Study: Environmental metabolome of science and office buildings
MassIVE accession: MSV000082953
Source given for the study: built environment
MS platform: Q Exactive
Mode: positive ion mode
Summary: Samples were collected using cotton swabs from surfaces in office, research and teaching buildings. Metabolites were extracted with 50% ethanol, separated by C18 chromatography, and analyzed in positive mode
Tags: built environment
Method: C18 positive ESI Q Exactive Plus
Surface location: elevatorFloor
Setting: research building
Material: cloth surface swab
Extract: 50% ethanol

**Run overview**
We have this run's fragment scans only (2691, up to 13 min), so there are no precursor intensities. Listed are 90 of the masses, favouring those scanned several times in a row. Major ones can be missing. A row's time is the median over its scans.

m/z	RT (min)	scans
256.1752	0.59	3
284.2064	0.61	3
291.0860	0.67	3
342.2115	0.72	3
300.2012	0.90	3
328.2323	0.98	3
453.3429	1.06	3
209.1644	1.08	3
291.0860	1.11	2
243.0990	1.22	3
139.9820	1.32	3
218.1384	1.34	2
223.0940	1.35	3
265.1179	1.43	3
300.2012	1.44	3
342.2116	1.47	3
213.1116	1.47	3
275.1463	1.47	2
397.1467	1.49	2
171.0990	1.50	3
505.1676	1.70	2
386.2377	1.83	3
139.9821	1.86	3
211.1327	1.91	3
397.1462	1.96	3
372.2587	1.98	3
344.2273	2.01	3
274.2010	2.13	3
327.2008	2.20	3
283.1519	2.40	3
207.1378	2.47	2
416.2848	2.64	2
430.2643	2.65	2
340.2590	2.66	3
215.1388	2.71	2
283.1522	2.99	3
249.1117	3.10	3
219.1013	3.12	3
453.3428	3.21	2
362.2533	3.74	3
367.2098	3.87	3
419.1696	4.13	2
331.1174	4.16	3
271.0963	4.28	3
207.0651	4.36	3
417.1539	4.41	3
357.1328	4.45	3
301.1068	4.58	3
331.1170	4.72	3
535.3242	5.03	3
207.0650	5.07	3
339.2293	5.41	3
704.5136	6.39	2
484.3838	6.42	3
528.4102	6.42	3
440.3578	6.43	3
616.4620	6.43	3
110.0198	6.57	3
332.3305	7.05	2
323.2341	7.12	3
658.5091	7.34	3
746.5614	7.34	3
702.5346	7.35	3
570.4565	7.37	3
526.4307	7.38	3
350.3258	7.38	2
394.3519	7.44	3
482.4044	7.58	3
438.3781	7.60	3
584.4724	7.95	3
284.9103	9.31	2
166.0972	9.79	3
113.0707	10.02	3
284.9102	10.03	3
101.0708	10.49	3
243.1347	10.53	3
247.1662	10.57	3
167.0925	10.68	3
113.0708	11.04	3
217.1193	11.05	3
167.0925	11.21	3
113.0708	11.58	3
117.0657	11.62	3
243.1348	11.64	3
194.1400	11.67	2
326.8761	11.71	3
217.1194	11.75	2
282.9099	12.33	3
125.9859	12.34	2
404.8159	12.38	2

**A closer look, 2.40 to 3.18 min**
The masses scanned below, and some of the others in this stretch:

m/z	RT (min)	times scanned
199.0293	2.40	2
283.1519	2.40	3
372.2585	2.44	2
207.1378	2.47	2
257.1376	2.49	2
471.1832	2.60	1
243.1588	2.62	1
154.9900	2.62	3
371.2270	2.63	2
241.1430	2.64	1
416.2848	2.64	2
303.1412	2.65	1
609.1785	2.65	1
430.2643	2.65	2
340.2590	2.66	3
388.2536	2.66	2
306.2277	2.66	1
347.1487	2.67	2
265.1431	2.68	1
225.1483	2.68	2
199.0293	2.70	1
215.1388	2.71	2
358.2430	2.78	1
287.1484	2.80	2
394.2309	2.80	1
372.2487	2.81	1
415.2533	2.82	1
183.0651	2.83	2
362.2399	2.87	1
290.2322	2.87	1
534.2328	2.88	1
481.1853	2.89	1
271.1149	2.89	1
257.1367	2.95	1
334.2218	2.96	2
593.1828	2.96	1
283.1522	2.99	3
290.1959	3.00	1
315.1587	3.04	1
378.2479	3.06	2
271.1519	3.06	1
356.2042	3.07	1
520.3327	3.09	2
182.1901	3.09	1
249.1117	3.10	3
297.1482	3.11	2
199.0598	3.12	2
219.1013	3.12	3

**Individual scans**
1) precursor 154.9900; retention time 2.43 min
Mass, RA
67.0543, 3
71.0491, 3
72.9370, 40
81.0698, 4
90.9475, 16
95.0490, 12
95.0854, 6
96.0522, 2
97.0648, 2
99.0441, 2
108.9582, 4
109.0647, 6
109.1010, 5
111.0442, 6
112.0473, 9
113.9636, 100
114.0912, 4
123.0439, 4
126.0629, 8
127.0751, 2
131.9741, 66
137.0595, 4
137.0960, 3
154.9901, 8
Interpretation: Reads as inorganic or metal-containing ion. Confidence 0.80.

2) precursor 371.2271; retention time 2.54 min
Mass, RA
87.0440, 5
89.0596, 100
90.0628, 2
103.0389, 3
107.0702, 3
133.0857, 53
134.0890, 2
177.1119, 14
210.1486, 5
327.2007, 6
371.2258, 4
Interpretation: C16H34O9, seen as [M+H]+; assigned to Octaethylene glycol, OCCOCCOCCOCCOCCOCCOCCOCCO. Confidence 0.92. Likely class: Organooxygen compounds.
Peak formulas, by exact mass: 87.0440 C4H7O2+ | 89.0596 C4H9O2+ | 133.0857 C6H13O3+ | 177.1119 C8H17O4+ | 327.2007 C14H31O8+ | 371.2258 C16H35O9+ precursor
Possible structures for C16H34O9 [M+H]+ (probability): Octaethylene glycol, OCCOCCOCCOCCOCCOCCOCCOCCO, p=92% | something else, p=8%

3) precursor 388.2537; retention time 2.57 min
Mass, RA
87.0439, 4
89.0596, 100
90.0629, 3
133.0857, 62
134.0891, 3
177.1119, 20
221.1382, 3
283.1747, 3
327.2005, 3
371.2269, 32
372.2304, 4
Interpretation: Comes out with scan 2, and together they fit one molecule, C16H34O9, as [M+H]+ there and [M+NH4]+ here. C16H34O9, seen as [M+NH4]+; assigned to Octaethylene glycol, OCCOCCOCCOCCOCCOCCOCCOCCO. Confidence 0.91. Likely class: Organooxygen compounds.
Peak formulas, by exact mass: 89.0596 C4H9O2+ | 133.0857 C6H13O3+ | 177.1119 C8H17O4+ | 371.2269 C16H35O9+
Possible structures for C16H34O9 [M+NH4]+ (probability): Octaethylene glycol, OCCOCCOCCOCCOCCOCCOCCOCCO, p=91% | something else, p=9%

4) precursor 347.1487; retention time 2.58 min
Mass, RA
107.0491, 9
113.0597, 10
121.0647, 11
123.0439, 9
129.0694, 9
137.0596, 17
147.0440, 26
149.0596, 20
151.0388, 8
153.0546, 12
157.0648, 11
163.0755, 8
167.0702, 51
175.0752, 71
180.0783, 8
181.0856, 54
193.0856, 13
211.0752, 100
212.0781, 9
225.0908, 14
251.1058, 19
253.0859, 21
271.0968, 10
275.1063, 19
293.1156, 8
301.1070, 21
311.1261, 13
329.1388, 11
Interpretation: Ion formula C19H23O6+; adduct and structure open. Confidence 0.99.
Peak formulas, by exact mass: 107.0491 C7H7O+ | 113.0597 C6H9O2+ | 121.0647 C8H9O+ | 123.0439 C7H7O2+ | 129.0694 C10H9+ | 137.0596 C8H9O2+ | 147.0440 C9H7O2+ | 149.0596 C9H9O2+ | 151.0388 C8H7O3+ | 153.0546 C8H9O3+ | 157.0648 C11H9O+ | 163.0755 C10H11O2+ | 167.0702 C9H11O3+ | 175.0752 C11H11O2+ | 181.0856 C10H13O3+ | 193.0856 C11H13O3+ | 211.0752 C14H11O2+ | 225.0908 C15H13O2+ | 251.1058 C17H15O2+ | 253.0859 C16H13O3+ | 271.0968 C16H15O4+ | 275.1063 C19H15O2+ | 301.1070 C17H17O5+ | 329.1388 C19H21O5+

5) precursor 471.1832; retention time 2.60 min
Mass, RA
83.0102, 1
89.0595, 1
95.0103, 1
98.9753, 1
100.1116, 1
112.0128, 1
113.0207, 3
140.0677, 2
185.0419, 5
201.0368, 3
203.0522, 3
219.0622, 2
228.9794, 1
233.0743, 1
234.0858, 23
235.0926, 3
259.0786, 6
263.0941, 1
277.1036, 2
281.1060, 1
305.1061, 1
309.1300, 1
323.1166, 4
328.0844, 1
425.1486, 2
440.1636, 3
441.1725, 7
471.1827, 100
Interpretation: Likely formula C20H32O11 ([M+Na]+, ion C20H32NaO11+). Confidence 0.96. Likely class: Benzene and substituted derivatives.
Peak formulas, by exact mass: 83.0102 C2H4NaO2+ | 113.0207 C3H6NaO3+ | 185.0419 C6H10NaO5+ | 201.0368 C6H10NaO6+ | 203.0522 C6H12NaO6+ | 219.0622 C10H12NaO4+ | 234.0858 C11H15NaO4+• | 259.0786 C9H16NaO7+ | 277.1036 C13H18NaO5+ | 440.1636 C19H29NaO10+• | 441.1725 C19H30NaO10+ | 471.1827 C20H32NaO11+ precursor
Possible structures for C20H32O11 [M+Na]+ (probability): COc1cc(CCCO)cc(OC)c1OC(CO)COC1OC(CO)C(O)C(O)C1O (in silico), p=19% | COc1cc(OC(CO)COC2OC(CO)C(O)C(O)C2O)c(OC)cc1CCCO, p=13% | something else, p=68%

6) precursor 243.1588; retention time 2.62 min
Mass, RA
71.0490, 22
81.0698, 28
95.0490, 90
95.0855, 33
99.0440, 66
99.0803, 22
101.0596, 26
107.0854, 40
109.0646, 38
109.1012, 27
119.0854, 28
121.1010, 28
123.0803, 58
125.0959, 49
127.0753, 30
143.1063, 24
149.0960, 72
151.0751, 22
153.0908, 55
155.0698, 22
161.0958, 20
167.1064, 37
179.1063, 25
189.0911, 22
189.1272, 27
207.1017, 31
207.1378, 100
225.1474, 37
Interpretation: Ion formula C13H23O4+; adduct and structure open. Confidence 1.00.
Peak formulas, by exact mass: 71.0490 C4H7O+ | 81.0698 C6H9+ | 95.0490 C6H7O+ | 95.0855 C7H11+ | 99.0440 C5H7O2+ | 99.0803 C6H11O+ | 101.0596 C5H9O2+ | 107.0854 C8H11+ | 109.0646 C7H9O+ | 109.1012 C8H13+ | 119.0854 C9H11+ | 121.1010 C9H13+ | 123.0803 C8H11O+ | 125.0959 C8H13O+ | 127.0753 C7H11O2+ | 143.1063 C8H15O2+ | 149.0960 C10H13O+ | 153.0908 C9H13O2+ | 155.0698 C8H11O3+ | 161.0958 C11H13O+ | 167.1064 C10H15O2+ | 179.1063 C11H15O2+ | 189.1272 C13H17O+ | 207.1378 C13H19O2+ | 225.1474 C13H21O3+

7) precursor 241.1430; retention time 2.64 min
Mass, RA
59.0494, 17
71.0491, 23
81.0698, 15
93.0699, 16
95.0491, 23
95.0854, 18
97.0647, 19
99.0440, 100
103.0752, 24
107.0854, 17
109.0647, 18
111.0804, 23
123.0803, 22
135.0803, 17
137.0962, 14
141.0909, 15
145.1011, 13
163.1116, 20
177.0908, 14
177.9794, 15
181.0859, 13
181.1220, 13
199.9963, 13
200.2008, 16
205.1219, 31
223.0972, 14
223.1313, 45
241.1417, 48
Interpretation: Ion formula C13H21O4+; adduct and structure open. Confidence 0.99.
Peak formulas, by exact mass: 59.0494 C3H7O+ | 71.0491 C4H7O+ | 81.0698 C6H9+ | 93.0699 C7H9+ | 95.0491 C6H7O+ | 95.0854 C7H11+ | 97.0647 C6H9O+ | 99.0440 C5H7O2+ | 103.0752 C5H11O2+ | 107.0854 C8H11+ | 109.0647 C7H9O+ | 111.0804 C7H11O+ | 123.0803 C8H11O+ | 135.0803 C9H11O+ | 137.0962 C9H13O+ | 141.0909 C8H13O2+ | 145.1011 C11H13+ | 163.1116 C11H15O+ | 177.0908 C11H13O2+ | 181.0859 C10H13O3+ | 181.1220 C11H17O2+ | 205.1219 C13H17O2+ | 241.1417 C13H21O4+ precursor
Possible structures for C13H20O4 [M+H]+ (probability): tridecane-2,5,8,11-tetrone, CCC(=O)CCC(=O)CCC(=O)CCC(C)=O, p=10% | tridecane-2,5,8,12-tetrone, CC(=O)CCCC(=O)CCC(=O)CCC(C)=O, p=6% | tridecane-2,5,9,12-tetrone, CC(=O)CCC(=O)CCCC(=O)CCC(C)=O, p=6% | something else, p=78%

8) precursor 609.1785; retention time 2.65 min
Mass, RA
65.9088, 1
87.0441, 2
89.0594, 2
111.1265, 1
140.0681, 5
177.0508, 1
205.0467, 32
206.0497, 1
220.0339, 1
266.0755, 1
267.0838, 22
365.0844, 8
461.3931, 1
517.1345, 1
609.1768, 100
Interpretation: Likely formula C26H34O15 ([M+Na]+, ion C26H34NaO15+). Confidence 0.95.
Peak formulas, by exact mass: 87.0441 C4H7O2+ | 89.0594 C4H9O2+ | 205.0467 C9H10NaO4+ | 267.0838 C11H16NaO6+ | 365.0844 C15H18NaO9+ | 609.1768 C26H34NaO15+ precursor
Possible structures for C26H34O15 [M+Na]+ (probability): COc1cc(C(=O)OCC2OC(OC(CO)C(O)c3cc(OC)c(O)c(OC)c3)C(O)C(O)C2O)cc(OC)c1O, p=22% | COc1cc(C(=O)OCC2OC(Oc3c(OC)cc(C(O)C(O)CO)cc3OC)C(O)C(O)C2O)cc(OC)c1O (in silico), p=15% | something else, p=63%

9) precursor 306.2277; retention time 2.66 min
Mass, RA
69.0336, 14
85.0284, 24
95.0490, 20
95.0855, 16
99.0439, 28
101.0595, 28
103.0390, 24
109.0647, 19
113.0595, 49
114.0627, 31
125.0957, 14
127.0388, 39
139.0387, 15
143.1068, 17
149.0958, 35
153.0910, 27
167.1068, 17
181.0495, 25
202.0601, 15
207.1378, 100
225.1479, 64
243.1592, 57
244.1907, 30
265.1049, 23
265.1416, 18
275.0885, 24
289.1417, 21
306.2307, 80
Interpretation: By mass alone: 143.1068 C8H15O2+, 103.0390 C4H7O3+, 101.0595 C5H9O2+, 99.0439 C5H7O2+, 95.0855 C7H11+, 95.0490 C6H7O+, 85.0284 C4H5O2+, 69.0336 C4H5O+. Ranked ion formulas (unconfirmed): C15H32NO5+, score 0.23.

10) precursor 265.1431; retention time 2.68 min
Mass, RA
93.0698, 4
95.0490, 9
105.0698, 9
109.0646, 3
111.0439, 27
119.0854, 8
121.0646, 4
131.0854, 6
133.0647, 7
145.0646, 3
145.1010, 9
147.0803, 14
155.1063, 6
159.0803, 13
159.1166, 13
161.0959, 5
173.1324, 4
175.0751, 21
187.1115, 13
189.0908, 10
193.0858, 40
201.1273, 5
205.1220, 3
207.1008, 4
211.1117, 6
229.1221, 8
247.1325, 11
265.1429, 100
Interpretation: Ion formula C15H21O4+; adduct and structure open. Confidence 1.00.
Peak formulas, by exact mass: 93.0698 C7H9+ | 95.0490 C6H7O+ | 105.0698 C8H9+ | 109.0646 C7H9O+ | 111.0439 C6H7O2+ | 119.0854 C9H11+ | 121.0646 C8H9O+ | 131.0854 C10H11+ | 133.0647 C9H9O+ | 145.0646 C10H9O+ | 145.1010 C11H13+ | 147.0803 C10H11O+ | 155.1063 C9H15O2+ | 159.0803 C11H11O+ | 159.1166 C12H15+ | 161.0959 C11H13O+ | 173.1324 C13H17+ | 175.0751 C11H11O2+ | 187.1115 C13H15O+ | 189.0908 C12H13O2+ | 193.0858 C11H13O3+ | 201.1273 C14H17O+ | 205.1220 C13H17O2+ | 207.1008 C12H15O3+ | 211.1117 C15H15O+ | 229.1221 C15H17O2+ | 247.1325 C15H19O3+ | 265.1429 C15H21O4+ precursor

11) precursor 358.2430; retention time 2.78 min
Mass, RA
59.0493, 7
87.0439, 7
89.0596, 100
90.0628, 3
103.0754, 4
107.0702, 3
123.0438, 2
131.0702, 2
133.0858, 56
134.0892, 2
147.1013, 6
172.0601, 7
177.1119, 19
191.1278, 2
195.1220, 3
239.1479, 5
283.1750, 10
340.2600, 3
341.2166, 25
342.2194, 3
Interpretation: Likely formula C15H32O8 ([M+NH4]+, ion C15H36NO8+). Confidence 0.99.
Peak formulas, by exact mass: 59.0493 C3H7O+ | 87.0439 C4H7O2+ | 89.0596 C4H9O2+ | 133.0858 C6H13O3+ | 147.1013 C7H15O3+ | 172.0601 C7H10NO4+ | 177.1119 C8H17O4+ | 239.1479 C10H23O6+ | 283.1750 C12H27O7+ | 341.2166 C15H33O8+

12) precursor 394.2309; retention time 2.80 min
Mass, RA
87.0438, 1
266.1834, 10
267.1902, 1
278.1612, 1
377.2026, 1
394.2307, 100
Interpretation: Ion formula C18H33N3NaO5+; adduct and structure open. Confidence 0.94.
Peak formulas, by exact mass: 87.0438 C4H7O2+ | 266.1834 C12H25N3NaO2+ | 267.1902 C11H27N2O5+ | 394.2307 C18H33N3NaO5+ precursor

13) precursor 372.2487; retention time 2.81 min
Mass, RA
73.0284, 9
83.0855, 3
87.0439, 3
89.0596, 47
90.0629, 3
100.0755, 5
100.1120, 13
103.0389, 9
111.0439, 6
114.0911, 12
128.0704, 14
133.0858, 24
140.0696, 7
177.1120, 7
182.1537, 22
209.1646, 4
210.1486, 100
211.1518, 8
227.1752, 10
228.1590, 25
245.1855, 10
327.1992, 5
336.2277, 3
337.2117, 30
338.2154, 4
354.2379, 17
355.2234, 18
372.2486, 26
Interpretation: Likely formula C18H33N3O5 ([M+H]+, ion C18H34N3O5+). Confidence 0.78. Likely class: Fatty Acyls.
Peak formulas, by exact mass: 73.0284 C3H5O2+ | 100.0755 C5H10NO+ | 100.1120 C6H14N+ | 103.0389 C4H7O3+ | 111.0439 C6H7O2+ | 114.0911 C6H12NO+ | 128.0704 C6H10NO2+ | 140.0696 C7H10NO2+ | 182.1537 C11H20NO+ | 209.1646 C12H21N2O+ | 210.1486 C12H20NO2+ | 227.1752 C12H23N2O2+ | 228.1590 C12H22NO3+ | 245.1855 C12H25N2O3+ | 337.2117 C18H29N2O4+ | 354.2379 C18H32N3O4+ | 355.2234 C18H31N2O5+ | 372.2486 C18H34N3O5+ precursor
Possible structures for C18H33N3O5 [M+H]+ (probability): NC(=O)CCCCC(=O)NCCCCCCNC(=O)CCCCC(=O)O (in silico), p=12% | something else, p=88%

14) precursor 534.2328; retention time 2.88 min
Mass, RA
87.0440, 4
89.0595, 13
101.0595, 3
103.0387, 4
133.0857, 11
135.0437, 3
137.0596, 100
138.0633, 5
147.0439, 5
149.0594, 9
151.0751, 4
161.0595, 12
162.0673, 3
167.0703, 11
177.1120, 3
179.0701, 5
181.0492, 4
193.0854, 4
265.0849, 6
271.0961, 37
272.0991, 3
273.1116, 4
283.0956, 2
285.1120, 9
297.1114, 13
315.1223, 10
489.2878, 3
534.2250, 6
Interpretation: Likely formula C27H32O10 ([M+NH4]+, ion C27H36NO10+). Confidence 0.85.
Peak formulas, by exact mass: 89.0595 C4H9O2+ | 133.0857 C6H13O3+ | 137.0596 C8H9O2+ | 147.0439 C9H7O2+ | 149.0594 C9H9O2+ | 161.0595 C10H9O2+ | 167.0703 C9H11O3+ | 179.0701 C10H11O3+ | 193.0854 C11H13O3+ | 265.0849 C17H13O3+ | 271.0961 C16H15O4+ | 273.1116 C16H17O4+ | 285.1120 C17H17O4+ | 297.1114 C18H17O4+ | 315.1223 C18H19O5+
Possible structures for C27H32O10 [M+NH4]+ (probability): COc1cc(C(O)C(CO)Oc2ccc(C(O)C(CO)c3ccc(O)c(OC)c3)cc2OC)ccc1O, p=32% | COc1cc(C(O)C(CO)Oc2ccc(C(O)C(CO)Oc3ccccc3OC)cc2OC)ccc1O, p=6% | something else, p=62%

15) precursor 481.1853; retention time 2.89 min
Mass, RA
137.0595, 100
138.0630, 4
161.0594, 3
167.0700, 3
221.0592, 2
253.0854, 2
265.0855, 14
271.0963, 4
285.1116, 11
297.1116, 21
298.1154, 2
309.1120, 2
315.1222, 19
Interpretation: Comes out with scan 14, and the two masses fit one molecule, C27H32O10, as [M+NH4]+ there and [M+H-2H2O]+ here. The ion is then C27H29O8+.
Peak formulas, by exact mass: 137.0595 C8H9O2+ | 265.0855 C17H13O3+ | 285.1116 C17H17O4+ | 297.1116 C18H17O4+ | 315.1222 C18H19O5+

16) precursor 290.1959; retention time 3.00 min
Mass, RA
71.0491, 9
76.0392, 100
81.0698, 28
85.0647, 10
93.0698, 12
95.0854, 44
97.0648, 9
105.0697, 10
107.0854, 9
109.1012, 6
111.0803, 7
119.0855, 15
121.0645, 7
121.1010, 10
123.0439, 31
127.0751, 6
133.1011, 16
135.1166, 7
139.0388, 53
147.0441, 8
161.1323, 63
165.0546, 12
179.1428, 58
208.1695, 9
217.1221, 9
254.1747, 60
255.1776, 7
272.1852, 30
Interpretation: Likely formula C14H27NO5 ([M+H]+, ion C14H28NO5+). Confidence 0.97. Likely class: Carboxylic acids and derivatives.
Peak formulas, by exact mass: 71.0491 C4H7O+ | 76.0392 C2H6NO2+ | 81.0698 C6H9+ | 85.0647 C5H9O+ | 93.0698 C7H9+ | 95.0854 C7H11+ | 97.0648 C6H9O+ | 105.0697 C8H9+ | 107.0854 C8H11+ | 109.1012 C8H13+ | 111.0803 C7H11O+ | 119.0855 C9H11+ | 121.0645 C8H9O+ | 121.1010 C9H13+ | 123.0439 C7H7O2+ | 127.0751 C7H11O2+ | 133.1011 C10H13+ | 135.1166 C10H15+ | 139.0388 C7H7O3+ | 147.0441 C9H7O2+ | 161.1323 C12H17+ | 179.1428 C12H19O+ | 208.1695 C13H22NO+ | 254.1747 C14H24NO3+ | 272.1852 C14H26NO4+

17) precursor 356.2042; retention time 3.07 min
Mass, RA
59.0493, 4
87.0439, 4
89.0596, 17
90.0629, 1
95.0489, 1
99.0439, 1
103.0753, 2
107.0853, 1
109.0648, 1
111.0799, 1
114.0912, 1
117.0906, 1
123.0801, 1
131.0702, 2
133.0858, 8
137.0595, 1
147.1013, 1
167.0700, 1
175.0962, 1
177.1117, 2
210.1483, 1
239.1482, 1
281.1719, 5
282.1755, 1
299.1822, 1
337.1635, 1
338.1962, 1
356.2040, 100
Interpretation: Likely formula C16H31NO6 ([M+Na]+, ion C16H31NNaO6+). Another ion of the same compound would help confirm this. Confidence 0.92.
Peak formulas, by exact mass: 59.0493 C3H7O+ | 87.0439 C4H7O2+ | 89.0596 C4H9O2+ | 99.0439 C5H7O2+ | 103.0753 C5H11O2+ | 109.0648 C7H9O+ | 131.0702 C6H11O3+ | 133.0858 C6H13O3+ | 137.0595 C8H9O2+ | 147.1013 C7H15O3+ | 175.0962 C8H15O4+ | 177.1117 C8H17O4+ | 210.1483 C12H20NO2+ | 281.1719 C14H26NaO4+ | 356.2040 C16H31NNaO6+ precursor

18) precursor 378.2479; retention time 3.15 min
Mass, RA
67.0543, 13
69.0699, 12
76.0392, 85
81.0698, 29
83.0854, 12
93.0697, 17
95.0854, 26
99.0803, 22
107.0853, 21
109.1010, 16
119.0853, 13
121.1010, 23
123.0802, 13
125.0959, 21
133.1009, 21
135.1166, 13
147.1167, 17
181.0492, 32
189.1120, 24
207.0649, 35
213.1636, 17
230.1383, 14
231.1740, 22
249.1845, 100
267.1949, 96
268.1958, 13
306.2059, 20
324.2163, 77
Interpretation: Likely formula C18H35NO7 ([M+H]+, ion C18H36NO7+). Confidence 0.84.
Peak formulas, by exact mass: 67.0543 C5H7+ | 69.0699 C5H9+ | 76.0392 C2H6NO2+ | 81.0698 C6H9+ | 83.0854 C6H11+ | 93.0697 C7H9+ | 95.0854 C7H11+ | 99.0803 C6H11O+ | 107.0853 C8H11+ | 109.1010 C8H13+ | 119.0853 C9H11+ | 121.1010 C9H13+ | 123.0802 C8H11O+ | 125.0959 C8H13O+ | 133.1009 C10H13+ | 135.1166 C10H15+ | 147.1167 C11H15+ | 181.0492 C9H9O4+ | 189.1120 C9H17O4+ | 207.0649 C11H11O4+ | 213.1636 C16H21+ | 230.1383 C11H20NO4+ | 231.1740 C16H23O+ | 249.1845 C16H25O2+ | 267.1949 C16H27O3+ | 306.2059 C18H28NO3+ | 324.2163 C18H30NO4+

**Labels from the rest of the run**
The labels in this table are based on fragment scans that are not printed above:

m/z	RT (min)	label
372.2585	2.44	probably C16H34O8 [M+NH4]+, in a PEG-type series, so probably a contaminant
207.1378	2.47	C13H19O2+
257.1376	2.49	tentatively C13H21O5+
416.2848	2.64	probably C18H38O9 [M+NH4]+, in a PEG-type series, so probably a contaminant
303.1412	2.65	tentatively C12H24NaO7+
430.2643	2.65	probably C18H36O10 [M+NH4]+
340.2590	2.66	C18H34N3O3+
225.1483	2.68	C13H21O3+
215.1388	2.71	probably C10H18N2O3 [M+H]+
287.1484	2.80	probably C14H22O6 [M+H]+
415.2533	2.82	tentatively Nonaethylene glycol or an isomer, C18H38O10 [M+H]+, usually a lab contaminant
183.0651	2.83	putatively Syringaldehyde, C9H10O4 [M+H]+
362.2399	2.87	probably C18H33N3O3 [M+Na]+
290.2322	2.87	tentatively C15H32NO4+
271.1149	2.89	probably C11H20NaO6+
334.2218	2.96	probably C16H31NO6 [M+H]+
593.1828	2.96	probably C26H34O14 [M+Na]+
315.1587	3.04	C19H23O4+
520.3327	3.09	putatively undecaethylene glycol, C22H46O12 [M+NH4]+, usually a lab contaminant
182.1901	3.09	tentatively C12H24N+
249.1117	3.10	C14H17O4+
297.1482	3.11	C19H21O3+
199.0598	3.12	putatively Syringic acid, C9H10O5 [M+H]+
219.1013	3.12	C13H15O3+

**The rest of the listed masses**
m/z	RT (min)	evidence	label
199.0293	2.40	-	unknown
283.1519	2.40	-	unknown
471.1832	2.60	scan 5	probably C20H32O11 [M+Na]+
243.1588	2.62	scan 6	C13H23O4+
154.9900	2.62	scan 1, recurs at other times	probably an inorganic or metal-containing ion (perhaps background, or a peak's tail)
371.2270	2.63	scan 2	Octaethylene glycol, C16H34O9 [M+H]+, usually a lab contaminant
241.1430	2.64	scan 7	C13H21O4+
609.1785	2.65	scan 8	probably C26H34O15 [M+Na]+
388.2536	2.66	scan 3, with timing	probably [M+NH4]+ of the molecule that gives 371.2270 (Octaethylene glycol), usually a lab contaminant
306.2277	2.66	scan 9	unknown
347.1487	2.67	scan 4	C19H23O6+
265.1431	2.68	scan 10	C15H21O4+
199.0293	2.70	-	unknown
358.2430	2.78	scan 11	probably C15H32O8 [M+NH4]+, in a PEG-type series, so probably a contaminant
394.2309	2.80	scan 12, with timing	probably [M+Na]+ of the molecule that gives 372.2487 (C18H33N3O5)
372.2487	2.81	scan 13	probably C18H33N3O5 [M+H]+
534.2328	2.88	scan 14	probably C27H32O10 [M+NH4]+
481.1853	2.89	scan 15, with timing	probably [M+H-2H2O]+ of the molecule that gives 534.2328 (C27H32O10)
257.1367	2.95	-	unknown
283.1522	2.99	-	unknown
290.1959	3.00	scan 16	probably C14H27NO5 [M+H]+
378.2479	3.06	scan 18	probably C18H35NO7 [M+H]+
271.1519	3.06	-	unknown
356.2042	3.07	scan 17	probably C16H31NO6 [M+Na]+

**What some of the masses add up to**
- At 2.63 min, 2 masses probably come from one molecule, Octaethylene glycol (C16H34O9), usually a lab contaminant: 371.2270 [M+H]+ and 388.2536 [M+NH4]+.
- At 2.81 min, 2 masses probably come from one molecule, C18H33N3O5: 372.2487 [M+H]+ and 394.2309 [M+Na]+.
- At 2.88 min, 2 masses probably come from one molecule, C27H32O10: 534.2328 [M+NH4]+ and 481.1853 [M+H-2H2O]+.